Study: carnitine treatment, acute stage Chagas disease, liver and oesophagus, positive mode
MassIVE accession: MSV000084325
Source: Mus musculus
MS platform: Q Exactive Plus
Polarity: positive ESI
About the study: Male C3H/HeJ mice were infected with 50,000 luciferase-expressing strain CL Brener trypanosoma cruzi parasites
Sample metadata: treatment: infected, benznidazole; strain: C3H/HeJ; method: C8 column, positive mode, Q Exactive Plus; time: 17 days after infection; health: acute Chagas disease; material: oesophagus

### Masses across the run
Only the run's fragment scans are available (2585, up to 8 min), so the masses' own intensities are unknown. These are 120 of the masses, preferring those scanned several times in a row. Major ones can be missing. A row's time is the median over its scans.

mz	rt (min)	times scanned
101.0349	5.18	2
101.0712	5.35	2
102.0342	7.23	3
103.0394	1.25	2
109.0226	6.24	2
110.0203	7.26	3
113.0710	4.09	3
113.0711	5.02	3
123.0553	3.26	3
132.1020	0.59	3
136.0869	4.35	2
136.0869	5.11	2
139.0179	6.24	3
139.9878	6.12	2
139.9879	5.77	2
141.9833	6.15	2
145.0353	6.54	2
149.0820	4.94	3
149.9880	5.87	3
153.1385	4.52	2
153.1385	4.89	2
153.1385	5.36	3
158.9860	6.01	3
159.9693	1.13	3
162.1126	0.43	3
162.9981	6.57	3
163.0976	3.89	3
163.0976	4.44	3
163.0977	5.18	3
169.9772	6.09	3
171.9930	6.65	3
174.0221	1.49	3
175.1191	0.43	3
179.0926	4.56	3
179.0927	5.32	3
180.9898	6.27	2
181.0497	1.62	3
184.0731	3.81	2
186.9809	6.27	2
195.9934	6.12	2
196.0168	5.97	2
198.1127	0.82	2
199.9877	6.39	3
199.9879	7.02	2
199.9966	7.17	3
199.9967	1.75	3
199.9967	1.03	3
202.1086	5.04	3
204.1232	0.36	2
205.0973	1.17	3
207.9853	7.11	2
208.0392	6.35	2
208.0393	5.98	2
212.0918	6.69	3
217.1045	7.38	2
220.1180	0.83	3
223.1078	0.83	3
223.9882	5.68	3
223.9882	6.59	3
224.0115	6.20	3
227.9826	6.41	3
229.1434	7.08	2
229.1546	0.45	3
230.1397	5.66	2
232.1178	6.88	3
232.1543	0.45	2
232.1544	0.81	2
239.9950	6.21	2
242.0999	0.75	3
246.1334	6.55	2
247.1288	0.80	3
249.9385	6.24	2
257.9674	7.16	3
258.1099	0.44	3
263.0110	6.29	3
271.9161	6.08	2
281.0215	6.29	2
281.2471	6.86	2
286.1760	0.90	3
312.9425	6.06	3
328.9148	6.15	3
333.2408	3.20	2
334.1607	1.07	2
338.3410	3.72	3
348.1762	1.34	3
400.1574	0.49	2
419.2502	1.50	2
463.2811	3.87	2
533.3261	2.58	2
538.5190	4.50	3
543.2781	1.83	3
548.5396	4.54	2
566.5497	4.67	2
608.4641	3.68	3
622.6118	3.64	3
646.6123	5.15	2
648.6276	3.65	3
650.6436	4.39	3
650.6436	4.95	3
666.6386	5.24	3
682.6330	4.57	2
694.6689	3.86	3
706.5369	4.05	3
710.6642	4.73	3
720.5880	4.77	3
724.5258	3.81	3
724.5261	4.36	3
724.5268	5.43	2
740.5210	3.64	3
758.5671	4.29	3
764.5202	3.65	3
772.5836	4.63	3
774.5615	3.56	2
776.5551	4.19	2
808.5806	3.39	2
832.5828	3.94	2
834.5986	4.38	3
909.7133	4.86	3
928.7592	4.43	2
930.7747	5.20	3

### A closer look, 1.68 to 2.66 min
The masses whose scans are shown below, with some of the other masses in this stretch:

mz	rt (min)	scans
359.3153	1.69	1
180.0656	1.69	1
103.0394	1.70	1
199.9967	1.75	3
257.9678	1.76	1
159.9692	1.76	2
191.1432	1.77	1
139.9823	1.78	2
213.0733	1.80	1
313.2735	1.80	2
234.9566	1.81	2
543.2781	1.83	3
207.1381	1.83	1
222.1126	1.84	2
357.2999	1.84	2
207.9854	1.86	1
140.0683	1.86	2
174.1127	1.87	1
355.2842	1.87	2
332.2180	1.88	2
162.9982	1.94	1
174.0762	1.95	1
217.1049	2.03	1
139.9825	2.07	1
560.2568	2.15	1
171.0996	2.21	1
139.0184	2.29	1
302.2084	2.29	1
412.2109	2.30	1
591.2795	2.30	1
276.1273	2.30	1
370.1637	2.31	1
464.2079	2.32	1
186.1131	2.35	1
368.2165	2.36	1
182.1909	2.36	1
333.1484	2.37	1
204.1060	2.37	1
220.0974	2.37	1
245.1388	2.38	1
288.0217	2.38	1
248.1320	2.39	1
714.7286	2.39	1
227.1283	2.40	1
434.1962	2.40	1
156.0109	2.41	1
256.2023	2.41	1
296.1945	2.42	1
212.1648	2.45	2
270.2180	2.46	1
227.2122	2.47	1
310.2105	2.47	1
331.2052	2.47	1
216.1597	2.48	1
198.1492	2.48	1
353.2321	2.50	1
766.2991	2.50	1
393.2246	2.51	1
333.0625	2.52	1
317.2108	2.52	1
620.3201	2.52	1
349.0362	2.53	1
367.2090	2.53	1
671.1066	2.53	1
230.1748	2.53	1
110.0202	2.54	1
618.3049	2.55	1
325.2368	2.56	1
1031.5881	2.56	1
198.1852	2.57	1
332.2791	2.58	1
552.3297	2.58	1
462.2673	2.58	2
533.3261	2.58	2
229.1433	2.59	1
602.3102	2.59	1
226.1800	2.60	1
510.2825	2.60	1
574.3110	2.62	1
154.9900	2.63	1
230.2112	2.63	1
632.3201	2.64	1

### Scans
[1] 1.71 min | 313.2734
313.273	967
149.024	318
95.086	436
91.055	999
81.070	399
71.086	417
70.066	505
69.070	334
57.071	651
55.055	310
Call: By mass alone: 95.086 C7H11+, 91.055 C7H7+, 81.070 C6H9+, 71.086 C5H11+, 70.066 C4H8N+, 69.070 C5H9+, 57.071 C4H9+, 55.055 C4H7+. Possible markers: 91.055 (benzyl or tropylium), 70.066 (proline immonium). No formula scored well. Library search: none.

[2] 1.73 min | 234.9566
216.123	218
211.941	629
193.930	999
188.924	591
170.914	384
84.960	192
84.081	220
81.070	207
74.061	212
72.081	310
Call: Reads as iron adduct ion (FeC5H8N2O3Cl+). A better scan would help confirm this. (p = 0.77)

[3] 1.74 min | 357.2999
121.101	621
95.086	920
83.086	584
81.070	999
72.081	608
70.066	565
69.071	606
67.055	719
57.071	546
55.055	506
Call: By mass alone: 121.101 C9H13+, 95.086 C7H11+, 83.086 C6H11+, 81.070 C6H9+, 72.081 C4H10N+, 70.066 C4H8N+, 69.071 C5H9+, 67.055 C5H7+, 57.071 C4H9+, 55.055 C4H7+. Possible markers: 70.066 (proline immonium). No formula scored well. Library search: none.

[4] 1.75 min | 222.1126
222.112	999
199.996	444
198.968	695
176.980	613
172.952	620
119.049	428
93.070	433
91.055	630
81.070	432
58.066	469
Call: Likely formula C12H15NO3 ([M+H]+, ion C12H16NO3+). A better scan would help confirm this. (p = 0.75).
Candidates for C12H15NO3 [M+H]+, with the chance of each:
- 3-phenyl-2-(propanoylamino)propanoic acid, CCC(=O)NC(Cc1ccccc1)C(=O)O (0.18)
- something else (0.82)
Peaks:
- 222.112 C12H16NO3+ (precursor)
- 119.049 C8H7O+ (C4H9NO2 lost)
- 93.070 C7H9+ (C5H7NO3 lost)
- 91.055 C7H7+ (C5H9NO3 lost)
- 81.070 C6H9+ (C6H7NO3 lost)
- 58.066 C3H8N+ (C9H8O3 lost)

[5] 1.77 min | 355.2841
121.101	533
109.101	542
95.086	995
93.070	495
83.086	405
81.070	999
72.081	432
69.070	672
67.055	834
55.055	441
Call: By mass alone: 121.101 C9H13+, 109.101 C8H13+, 95.086 C7H11+, 93.070 C7H9+, 83.086 C6H11+, 81.070 C6H9+, 72.081 C4H10N+, 69.070 C5H9+, 67.055 C5H7+, 55.055 C4H7+. No formula scored well. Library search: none.

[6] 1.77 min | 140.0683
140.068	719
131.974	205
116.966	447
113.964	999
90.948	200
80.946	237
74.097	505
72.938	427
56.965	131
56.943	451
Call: Reads as inorganic or metal-containing ion. A better scan would help confirm this. (p = 0.78)

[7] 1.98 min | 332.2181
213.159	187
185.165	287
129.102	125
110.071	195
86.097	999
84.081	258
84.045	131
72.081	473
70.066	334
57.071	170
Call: Likely formula C15H29N3O5 ([M+H]+, ion C15H30N3O5+). (p = 0.94).
Peaks:
- 185.165 C10H21N2O+ (C5H9NO4 lost)
- 129.102 C6H13N2O+
- 110.071 C5H8N3+
- 86.097 C5H12N+
- 84.081 C5H10N+
- 84.045 C4H6NO+
- 72.081 C4H10N+
- 70.066 C4H8N+
- 57.071 C4H9+

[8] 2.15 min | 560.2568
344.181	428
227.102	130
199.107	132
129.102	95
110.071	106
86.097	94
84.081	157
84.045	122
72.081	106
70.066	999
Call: By mass alone: 110.071 C5H8N3+, 86.097 C5H12N+, 84.081 C5H10N+, 84.045 C4H6NO+, 72.081 C4H10N+, 70.066 C4H8N+. Possible markers: 84.081 (lysine or pipecolate immonium), 70.066 (proline immonium). Formula candidates: C32H38N3O4S+ 0.24. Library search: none.

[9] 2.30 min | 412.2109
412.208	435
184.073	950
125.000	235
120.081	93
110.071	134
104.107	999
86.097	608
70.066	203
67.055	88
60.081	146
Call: A weak lead: LPC 9:1;O, C17H34NO8P, [M+H]+. (p = 0.74).
Peaks:
- 412.208 C17H35NO8P+ (precursor)
- 184.073 C5H15NO4P+
- 125.000 C2H6O4P+
- 120.081 C8H10N+
- 104.107 C5H14NO+
- 86.097 C5H12N+
- 70.066 C4H8N+
- 67.055 C5H7+
- 60.081 C3H10N+

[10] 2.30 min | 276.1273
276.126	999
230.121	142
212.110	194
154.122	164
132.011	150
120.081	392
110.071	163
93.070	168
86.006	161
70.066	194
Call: Tentatively 2-(7-carboxyheptyl)-1,3-thiazolidine-4-carboxylic acid, O=C(O)CCCCCCCC1NC(C(=O)O)CS1 (C12H21NO4S, [M+H]+). (p = 0.69).
Candidates for C12H21NO4S [M+H]+, with the chance of each:
- 2-(7-carboxyheptyl)-1,3-thiazolidine-4-carboxylic acid, O=C(O)CCCCCCCC1NC(C(=O)O)CS1 (0.69)
- something else (0.31)
Peaks:
- 276.126 C12H22NO4S+ (precursor)
- 230.121 C11H20NO2S+ (CH2O2 lost)
- 212.110 C11H18NOS+ (CH2O2 + H2O lost)
- 154.122 C9H16NO+ (C3H6O3S lost)
- 132.011 C4H6NO2S+ (C8H16O2 lost)
- 120.081 C8H10N+
- 93.070 C7H9+ (C5H13NO4S lost)
- 86.006 C3H4NS+ (C9H18O4 lost)
- 70.066 C4H8N+

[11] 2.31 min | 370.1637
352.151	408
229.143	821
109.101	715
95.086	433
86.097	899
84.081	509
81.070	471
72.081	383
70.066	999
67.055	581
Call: A weak lead: LPE 9:1;O, C14H28NO8P, [M+H]+. A better scan would help confirm this. (p = 0.72).
Peaks:
- 352.151 C14H27NO7P+ (H2O lost)
- 229.143 C12H21O4+ (C2H8NO4P lost)
- 109.101 C8H13+
- 95.086 C7H11+
- 86.097 C5H12N+
- 84.081 C5H10N+
- 81.070 C6H9+
- 72.081 C4H10N+
- 70.066 C4H8N+
- 67.055 C5H7+

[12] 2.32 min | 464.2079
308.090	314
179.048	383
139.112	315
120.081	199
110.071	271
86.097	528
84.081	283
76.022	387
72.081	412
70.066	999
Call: By mass alone: 120.081 C8H10N+, 110.071 C5H8N3+, 86.097 C5H12N+, 84.081 C5H10N+, 72.081 C4H10N+, 70.066 C4H8N+. Possible markers: 120.081 (phenylalanine immonium), 110.071 (histidine immonium), 84.081 (lysine or pipecolate immonium). No formula scored well. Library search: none.

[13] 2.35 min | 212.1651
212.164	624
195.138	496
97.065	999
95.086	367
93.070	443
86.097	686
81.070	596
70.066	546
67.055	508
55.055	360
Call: Ion formula probably C12H22NO2+. (p = 0.89).
Peaks:
- 212.164 C12H22NO2+ (precursor)
- 195.138 C12H19O2+ (NH3 lost)
- 97.065 C6H9O+ (C6H13NO lost)
- 95.086 C7H11+ (C5H11NO2 lost)
- 93.070 C7H9+ (C5H13NO2 lost)
- 86.097 C5H12N+ (C7H10O2 lost)
- 81.070 C6H9+ (C6H13NO2 lost)
- 70.066 C4H8N+ (C8H14O2 lost)
- 67.055 C5H7+ (C7H15NO2 lost)
- 55.055 C4H7+ (C8H15NO2 lost)

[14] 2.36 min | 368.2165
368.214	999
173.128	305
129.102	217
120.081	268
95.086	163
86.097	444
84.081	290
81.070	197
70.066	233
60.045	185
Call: Likely formula C16H31N3O5 ([M+Na]+, ion C16H31N3NaO5+). This ion alone may not settle the call. (p = 0.83).
Peaks:
- 368.214 C16H31N3NaO5+ (precursor)
- 173.128 C8H17N2O2+ (C8H14NNaO3 lost)
- 129.102 C6H13N2O+
- 120.081 C8H10N+
- 95.086 C7H11+
- 86.097 C5H12N+
- 84.081 C5H10N+
- 81.070 C6H9+
- 70.066 C4H8N+
- 60.045 C2H6NO+

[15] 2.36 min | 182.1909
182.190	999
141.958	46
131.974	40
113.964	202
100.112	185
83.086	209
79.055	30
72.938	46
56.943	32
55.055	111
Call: The ion is C12H24N+.

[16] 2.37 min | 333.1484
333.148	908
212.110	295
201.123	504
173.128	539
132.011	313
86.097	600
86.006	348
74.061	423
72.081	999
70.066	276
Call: Ion formula probably C14H25N2O5S+. A better scan would help confirm this. (p = 0.79).
Peaks:
- 333.148 C14H25N2O5S+ (precursor)
- 212.110 C11H18NOS+ (C3H7NO4 lost)
- 201.123 C9H17N2O3+ (C5H8O2S lost)
- 173.128 C8H17N2O2+ (C6H8O3S lost)
- 132.011 C4H6NO2S+
- 86.097 C5H12N+
- 86.006 C3H4NS+
- 74.061 C3H8NO+
- 72.081 C4H10N+
- 70.066 C4H8N+

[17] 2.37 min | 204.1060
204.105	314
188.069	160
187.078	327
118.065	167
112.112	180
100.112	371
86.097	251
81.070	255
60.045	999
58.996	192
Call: Likely formula C9H17NO2S ([M+H]+, ion C9H18NO2S+). (p = 0.80). Class: Carboxylic acids and derivatives. A better scan would help confirm this.
Candidates for C9H17NO2S [M+H]+, with the chance of each:
- 2-pentyl-1,3-thiazolidine-4-carboxylic acid, CCCCCC1NC(C(=O)O)CS1 (0.30)
- 2-pentan-2-yl-1,3-thiazolidine-4-carboxylic acid, CCCC(C)C1NC(C(=O)O)CS1 (0.05)
- something else (0.65)
Peaks:
- 204.105 C9H18NO2S+ (precursor)
- 187.078 C9H15O2S+ (NH3 lost)
- 118.065 C8H8N+
- 112.112 C7H14N+ (C2H4O2S lost)
- 100.112 C6H14N+ (C3H4O2S lost)
- 86.097 C5H12N+ (C4H6O2S lost)
- 81.070 C6H9+ (C3H9NO2S lost)
- 60.045 C2H6NO+ (C7H12OS lost)
- 58.996 C2H3S+ (C7H15NO2 lost)

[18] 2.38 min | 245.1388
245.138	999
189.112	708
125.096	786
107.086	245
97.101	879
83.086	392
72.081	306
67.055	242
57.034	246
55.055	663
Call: Precursor loses C6H10O5 to 83.086. By mass alone: 125.096 C8H13O+, 107.086 C8H11+, 97.101 C7H13+, 83.086 C6H11+, 72.081 C4H10N+, 67.055 C5H7+, 57.034 C3H5O+, 55.055 C4H7+. No formula scored well. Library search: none.

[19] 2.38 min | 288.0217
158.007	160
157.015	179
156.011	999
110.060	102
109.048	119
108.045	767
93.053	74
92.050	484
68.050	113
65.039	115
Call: By mass alone: 108.045 C6H6NO+, 68.050 C4H6N+, 65.039 C5H5+. No formula scored well. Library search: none.

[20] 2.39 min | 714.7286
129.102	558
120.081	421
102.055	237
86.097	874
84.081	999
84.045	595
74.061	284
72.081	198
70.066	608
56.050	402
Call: By mass alone: 129.102 C6H13N2O+, 120.081 C8H10N+, 102.055 C4H8NO2+, 86.097 C5H12N+, 84.081 C5H10N+, 84.045 C4H6NO+, 74.061 C3H8NO+, 72.081 C4H10N+, 70.066 C4H8N+, 56.050 C3H6N+. Possible markers: 120.081 (phenylalanine immonium), 86.097 (leucine or isoleucine immonium), 84.081 (lysine or pipecolate immonium). No formula scored well. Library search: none.

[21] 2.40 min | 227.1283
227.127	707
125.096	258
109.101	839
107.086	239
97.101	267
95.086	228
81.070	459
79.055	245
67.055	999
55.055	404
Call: Precursor loses C5H8O4 to 95.086, C6H10O4 to 81.070. By mass alone: 125.096 C8H13O+, 109.101 C8H13+, 107.086 C8H11+, 97.101 C7H13+, 95.086 C7H11+, 81.070 C6H9+, 79.055 C6H7+, 67.055 C5H7+, 55.055 C4H7+. No formula scored well. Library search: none.

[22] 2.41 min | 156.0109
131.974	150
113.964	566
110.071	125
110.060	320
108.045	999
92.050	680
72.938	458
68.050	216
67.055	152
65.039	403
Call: Likely formula C6H5NO2S ([M+H]+, ion C6H6NO2S+). (p = 0.80).
Peaks:
- 113.964 C3NO2S+ (C3H6 lost)
- 108.045 C6H6NO+ (OS lost)
- 92.050 C6H6N+ (O2S lost)
- 68.050 C4H6N+ (C2O2S lost)
- 65.039 C5H5+ (CHNO2S lost)

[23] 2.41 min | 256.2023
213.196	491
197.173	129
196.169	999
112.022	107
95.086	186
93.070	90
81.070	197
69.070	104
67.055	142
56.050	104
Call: Formula candidates: C13H26N3O2+ 0.66. Assuming C13H26N3O2+: peaks explained: 213.196 C12H25N2O+, 196.169 C12H22NO+, 95.086 C7H11+, 93.070 C7H9+, 81.070 C6H9+, 69.070 C5H9+, 67.055 C5H7+, 56.050 C3H6N+. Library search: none.

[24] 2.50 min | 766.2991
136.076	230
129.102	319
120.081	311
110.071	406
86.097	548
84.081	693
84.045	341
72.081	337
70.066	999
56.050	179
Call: By mass alone: 120.081 C8H10N+, 110.071 C5H8N3+, 86.097 C5H12N+, 84.081 C5H10N+, 84.045 C4H6NO+, 72.081 C4H10N+, 70.066 C4H8N+, 56.050 C3H6N+. Possible markers: 120.081 (phenylalanine immonium), 110.071 (histidine immonium), 86.097 (leucine or isoleucine immonium). No formula scored well. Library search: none.

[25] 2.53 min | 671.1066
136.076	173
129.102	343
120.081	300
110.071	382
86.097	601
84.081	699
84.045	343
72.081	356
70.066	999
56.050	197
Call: By mass alone: 136.076 C8H10NO+, 129.102 C6H13N2O+, 120.081 C8H10N+, 110.071 C5H8N3+, 86.097 C5H12N+, 84.081 C5H10N+, 84.045 C4H6NO+, 72.081 C4H10N+, 70.066 C4H8N+, 56.050 C3H6N+. Possible markers: 136.076 (tyrosine immonium), 120.081 (phenylalanine immonium), 110.071 (histidine immonium). No formula scored well. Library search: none.

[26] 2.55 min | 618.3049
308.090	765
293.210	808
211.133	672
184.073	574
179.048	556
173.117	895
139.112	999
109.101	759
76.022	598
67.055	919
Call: By mass alone: 109.101 C8H13+, 67.055 C5H7+. Formula candidates: C28H48N3O10S+ 0.12. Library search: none.

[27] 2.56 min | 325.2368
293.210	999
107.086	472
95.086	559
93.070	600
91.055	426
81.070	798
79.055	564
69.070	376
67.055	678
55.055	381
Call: By mass alone: 107.086 C8H11+, 95.086 C7H11+, 93.070 C7H9+, 91.055 C7H7+, 81.070 C6H9+, 79.055 C6H7+, 69.070 C5H9+, 67.055 C5H7+, 55.055 C4H7+. Possible markers: 91.055 (benzyl or tropylium). No formula scored well. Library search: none.

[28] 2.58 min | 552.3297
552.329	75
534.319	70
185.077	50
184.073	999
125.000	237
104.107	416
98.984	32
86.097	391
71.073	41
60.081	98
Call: A weak lead: LPC 18:2;O2, C26H50NO9P, [M+H]+. (p = 0.90).
Peaks:
- 552.329 C26H51NO9P+ (precursor)
- 534.319 C26H49NO8P+ (H2O lost)
- 184.073 C5H15NO4P+
- 125.000 C2H6O4P+
- 104.107 C5H14NO+
- 86.097 C5H12N+
- 60.081 C3H10N+

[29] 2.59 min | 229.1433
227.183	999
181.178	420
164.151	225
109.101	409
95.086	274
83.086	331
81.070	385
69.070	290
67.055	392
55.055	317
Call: Likely formula C12H20O4 ([M+H]+, ion C12H21O4+). A better scan would help confirm this. (p = 0.84).
Peaks:
- 109.101 C8H13+ (C4H8O4 lost)
- 95.086 C7H11+ (C5H10O4 lost)
- 83.086 C6H11+ (C6H10O4 lost)
- 81.070 C6H9+ (C6H12O4 lost)
- 69.070 C5H9+ (C7H12O4 lost)
- 67.055 C5H7+ (C7H14O4 lost)
- 55.055 C4H7+ (C8H14O4 lost)

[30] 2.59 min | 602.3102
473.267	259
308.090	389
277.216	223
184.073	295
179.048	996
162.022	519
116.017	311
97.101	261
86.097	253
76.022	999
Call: Likely formula C28H47N3O9S ([M+H]+, ion C28H48N3O9S+). (p = 0.82). Class: Carboxylic acids and derivatives.
Peaks:
- 473.267 C23H41N2O6S+ (C5H7NO3 lost)
- 308.090 C15H16O7+•
- 277.216 C16H27N3O+•
- 179.048 C5H11N2O3S+
- 162.022 C5H8NO3S+
- 116.017 C4H6NOS+
- 97.101 C7H13+
- 86.097 C5H12N+
- 76.022 C2H6NS+

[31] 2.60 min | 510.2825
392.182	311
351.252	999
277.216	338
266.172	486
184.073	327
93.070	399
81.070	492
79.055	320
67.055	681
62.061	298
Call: Formula candidates: C23H45NO9P+ 0.85; C28H41NNaO6+ 0.14. If right, neutral C23H44NO9P, [M+H]+. Assuming C23H45NO9P+: fragments: 392.182 C17H31NO7P+, 351.252 C21H35O4+, 277.216 C18H29O2+, 184.073 C5H15NO4P+, 93.070 C7H9+, 81.070 C6H9+, 79.055 C6H7+, 67.055 C5H7+, 62.061 C2H8NO+. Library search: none.

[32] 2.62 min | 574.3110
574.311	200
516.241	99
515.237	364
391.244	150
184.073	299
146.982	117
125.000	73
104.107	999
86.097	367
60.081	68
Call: Elutes with scan 28, and the two masses fit one molecule, C26H50NO9P, as [M+H]+ there and [M+Na]+ here. A weak lead: LPC 18:2;O2, C26H50NO9P, [M+Na]+. A better scan would help confirm this. (p = 0.74).
Peaks:
- 574.311 C26H50NNaO9P+ (precursor)
- 515.237 C23H41NaO9P+ (C3H9N lost)
- 146.982 C2H5NaO4P+
- 104.107 C5H14NO+
- 86.097 C5H12N+
- 60.081 C3H10N+

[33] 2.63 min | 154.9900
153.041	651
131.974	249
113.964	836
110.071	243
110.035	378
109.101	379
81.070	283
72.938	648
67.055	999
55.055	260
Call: Reads as iron adduct ion (FeC4H7N2O+). (p = 0.94)

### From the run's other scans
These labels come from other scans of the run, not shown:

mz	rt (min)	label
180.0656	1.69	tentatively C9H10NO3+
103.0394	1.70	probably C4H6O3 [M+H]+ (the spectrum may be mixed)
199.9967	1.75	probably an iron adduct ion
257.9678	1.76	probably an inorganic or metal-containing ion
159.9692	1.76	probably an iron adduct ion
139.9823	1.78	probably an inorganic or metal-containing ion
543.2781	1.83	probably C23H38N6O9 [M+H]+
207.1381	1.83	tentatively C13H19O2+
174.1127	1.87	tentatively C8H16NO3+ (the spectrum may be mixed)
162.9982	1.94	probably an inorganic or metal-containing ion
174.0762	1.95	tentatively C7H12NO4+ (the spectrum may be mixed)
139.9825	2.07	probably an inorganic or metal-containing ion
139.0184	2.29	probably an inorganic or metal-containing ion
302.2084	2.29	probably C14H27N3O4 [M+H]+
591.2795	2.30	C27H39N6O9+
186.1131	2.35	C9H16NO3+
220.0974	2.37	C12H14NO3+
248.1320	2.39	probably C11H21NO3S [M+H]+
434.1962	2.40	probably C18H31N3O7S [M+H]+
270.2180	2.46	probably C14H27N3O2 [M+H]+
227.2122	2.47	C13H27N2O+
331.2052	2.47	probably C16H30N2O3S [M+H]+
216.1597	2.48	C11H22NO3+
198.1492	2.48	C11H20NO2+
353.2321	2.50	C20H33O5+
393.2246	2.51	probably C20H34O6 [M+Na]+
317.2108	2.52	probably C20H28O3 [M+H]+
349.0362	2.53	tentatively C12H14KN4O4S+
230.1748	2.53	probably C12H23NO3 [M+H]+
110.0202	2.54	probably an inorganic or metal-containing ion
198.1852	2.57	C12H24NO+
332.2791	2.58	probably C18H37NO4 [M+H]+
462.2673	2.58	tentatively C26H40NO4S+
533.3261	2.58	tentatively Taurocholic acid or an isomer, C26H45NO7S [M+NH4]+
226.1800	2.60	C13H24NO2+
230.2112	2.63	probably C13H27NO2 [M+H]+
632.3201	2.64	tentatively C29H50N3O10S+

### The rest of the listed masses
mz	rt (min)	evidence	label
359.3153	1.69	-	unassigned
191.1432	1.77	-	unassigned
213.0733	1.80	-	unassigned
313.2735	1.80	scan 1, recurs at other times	unassigned (perhaps background, or a peak's tail)
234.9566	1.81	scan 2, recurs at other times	probably an iron adduct ion (perhaps background, or a peak's tail)
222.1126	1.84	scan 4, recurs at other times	probably C12H15NO3 [M+H]+ (perhaps background, or a peak's tail)
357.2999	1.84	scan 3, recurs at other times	unassigned (perhaps background, or a peak's tail)
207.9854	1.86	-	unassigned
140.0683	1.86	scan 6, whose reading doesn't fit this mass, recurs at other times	unassigned (perhaps background, or a peak's tail)
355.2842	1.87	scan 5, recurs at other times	unassigned (perhaps background, or a peak's tail)
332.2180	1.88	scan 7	probably C15H29N3O5 [M+H]+
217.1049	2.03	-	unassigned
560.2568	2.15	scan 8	unassigned
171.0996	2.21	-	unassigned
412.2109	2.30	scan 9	tentatively LPC 9:1;O, C17H34NO8P [M+H]+
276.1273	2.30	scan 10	tentatively 2-(7-carboxyheptyl)-1,3-thiazolidine-4-carboxylic acid, C12H21NO4S [M+H]+
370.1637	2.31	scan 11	tentatively LPE 9:1;O, C14H28NO8P [M+H]+
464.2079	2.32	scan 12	unassigned
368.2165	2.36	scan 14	probably C16H31N3O5 [M+Na]+
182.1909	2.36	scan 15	probably C12H24N+
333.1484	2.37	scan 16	tentatively C14H25N2O5S+
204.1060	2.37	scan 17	probably C9H17NO2S [M+H]+
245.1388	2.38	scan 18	unassigned
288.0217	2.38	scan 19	unassigned
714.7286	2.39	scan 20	unassigned
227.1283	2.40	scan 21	unassigned
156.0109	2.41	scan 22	probably C6H5NO2S [M+H]+
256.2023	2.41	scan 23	unassigned
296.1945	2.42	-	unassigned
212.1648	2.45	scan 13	tentatively C12H22NO2+
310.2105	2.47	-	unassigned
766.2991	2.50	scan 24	unassigned
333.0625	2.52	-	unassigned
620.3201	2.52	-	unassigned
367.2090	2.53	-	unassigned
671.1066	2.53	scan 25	unassigned
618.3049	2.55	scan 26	unassigned
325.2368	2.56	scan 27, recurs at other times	unassigned (perhaps background, or a peak's tail)
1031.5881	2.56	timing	probably [2M+H]+ of the molecule that gives 533.3261 (tentatively Taurocholic acid or an isomer)
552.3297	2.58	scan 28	tentatively LPC 18:2;O2, C26H50NO9P [M+H]+
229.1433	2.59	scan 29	probably C12H20O4 [M+H]+
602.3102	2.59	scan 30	probably C28H47N3O9S [M+H]+
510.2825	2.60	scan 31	unassigned
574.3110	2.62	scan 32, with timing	probably [M+Na]+ of the molecule that gives 552.3297 (tentatively LPC 18:2;O2)
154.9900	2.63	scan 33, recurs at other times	probably an iron adduct ion (perhaps background, or a peak's tail)

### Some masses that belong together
- At 2.58 min, 2 masses probably come from one molecule, tentatively LPC 18:2;O2 (C26H50NO9P): 552.3297 [M+H]+ and 574.3110 [M+Na]+.
- At 2.58 min, 2 masses probably come from one molecule, tentatively Taurocholic acid or an isomer (C26H45NO7S): 533.3261 [M+NH4]+ and 1031.5881 [2M+H]+.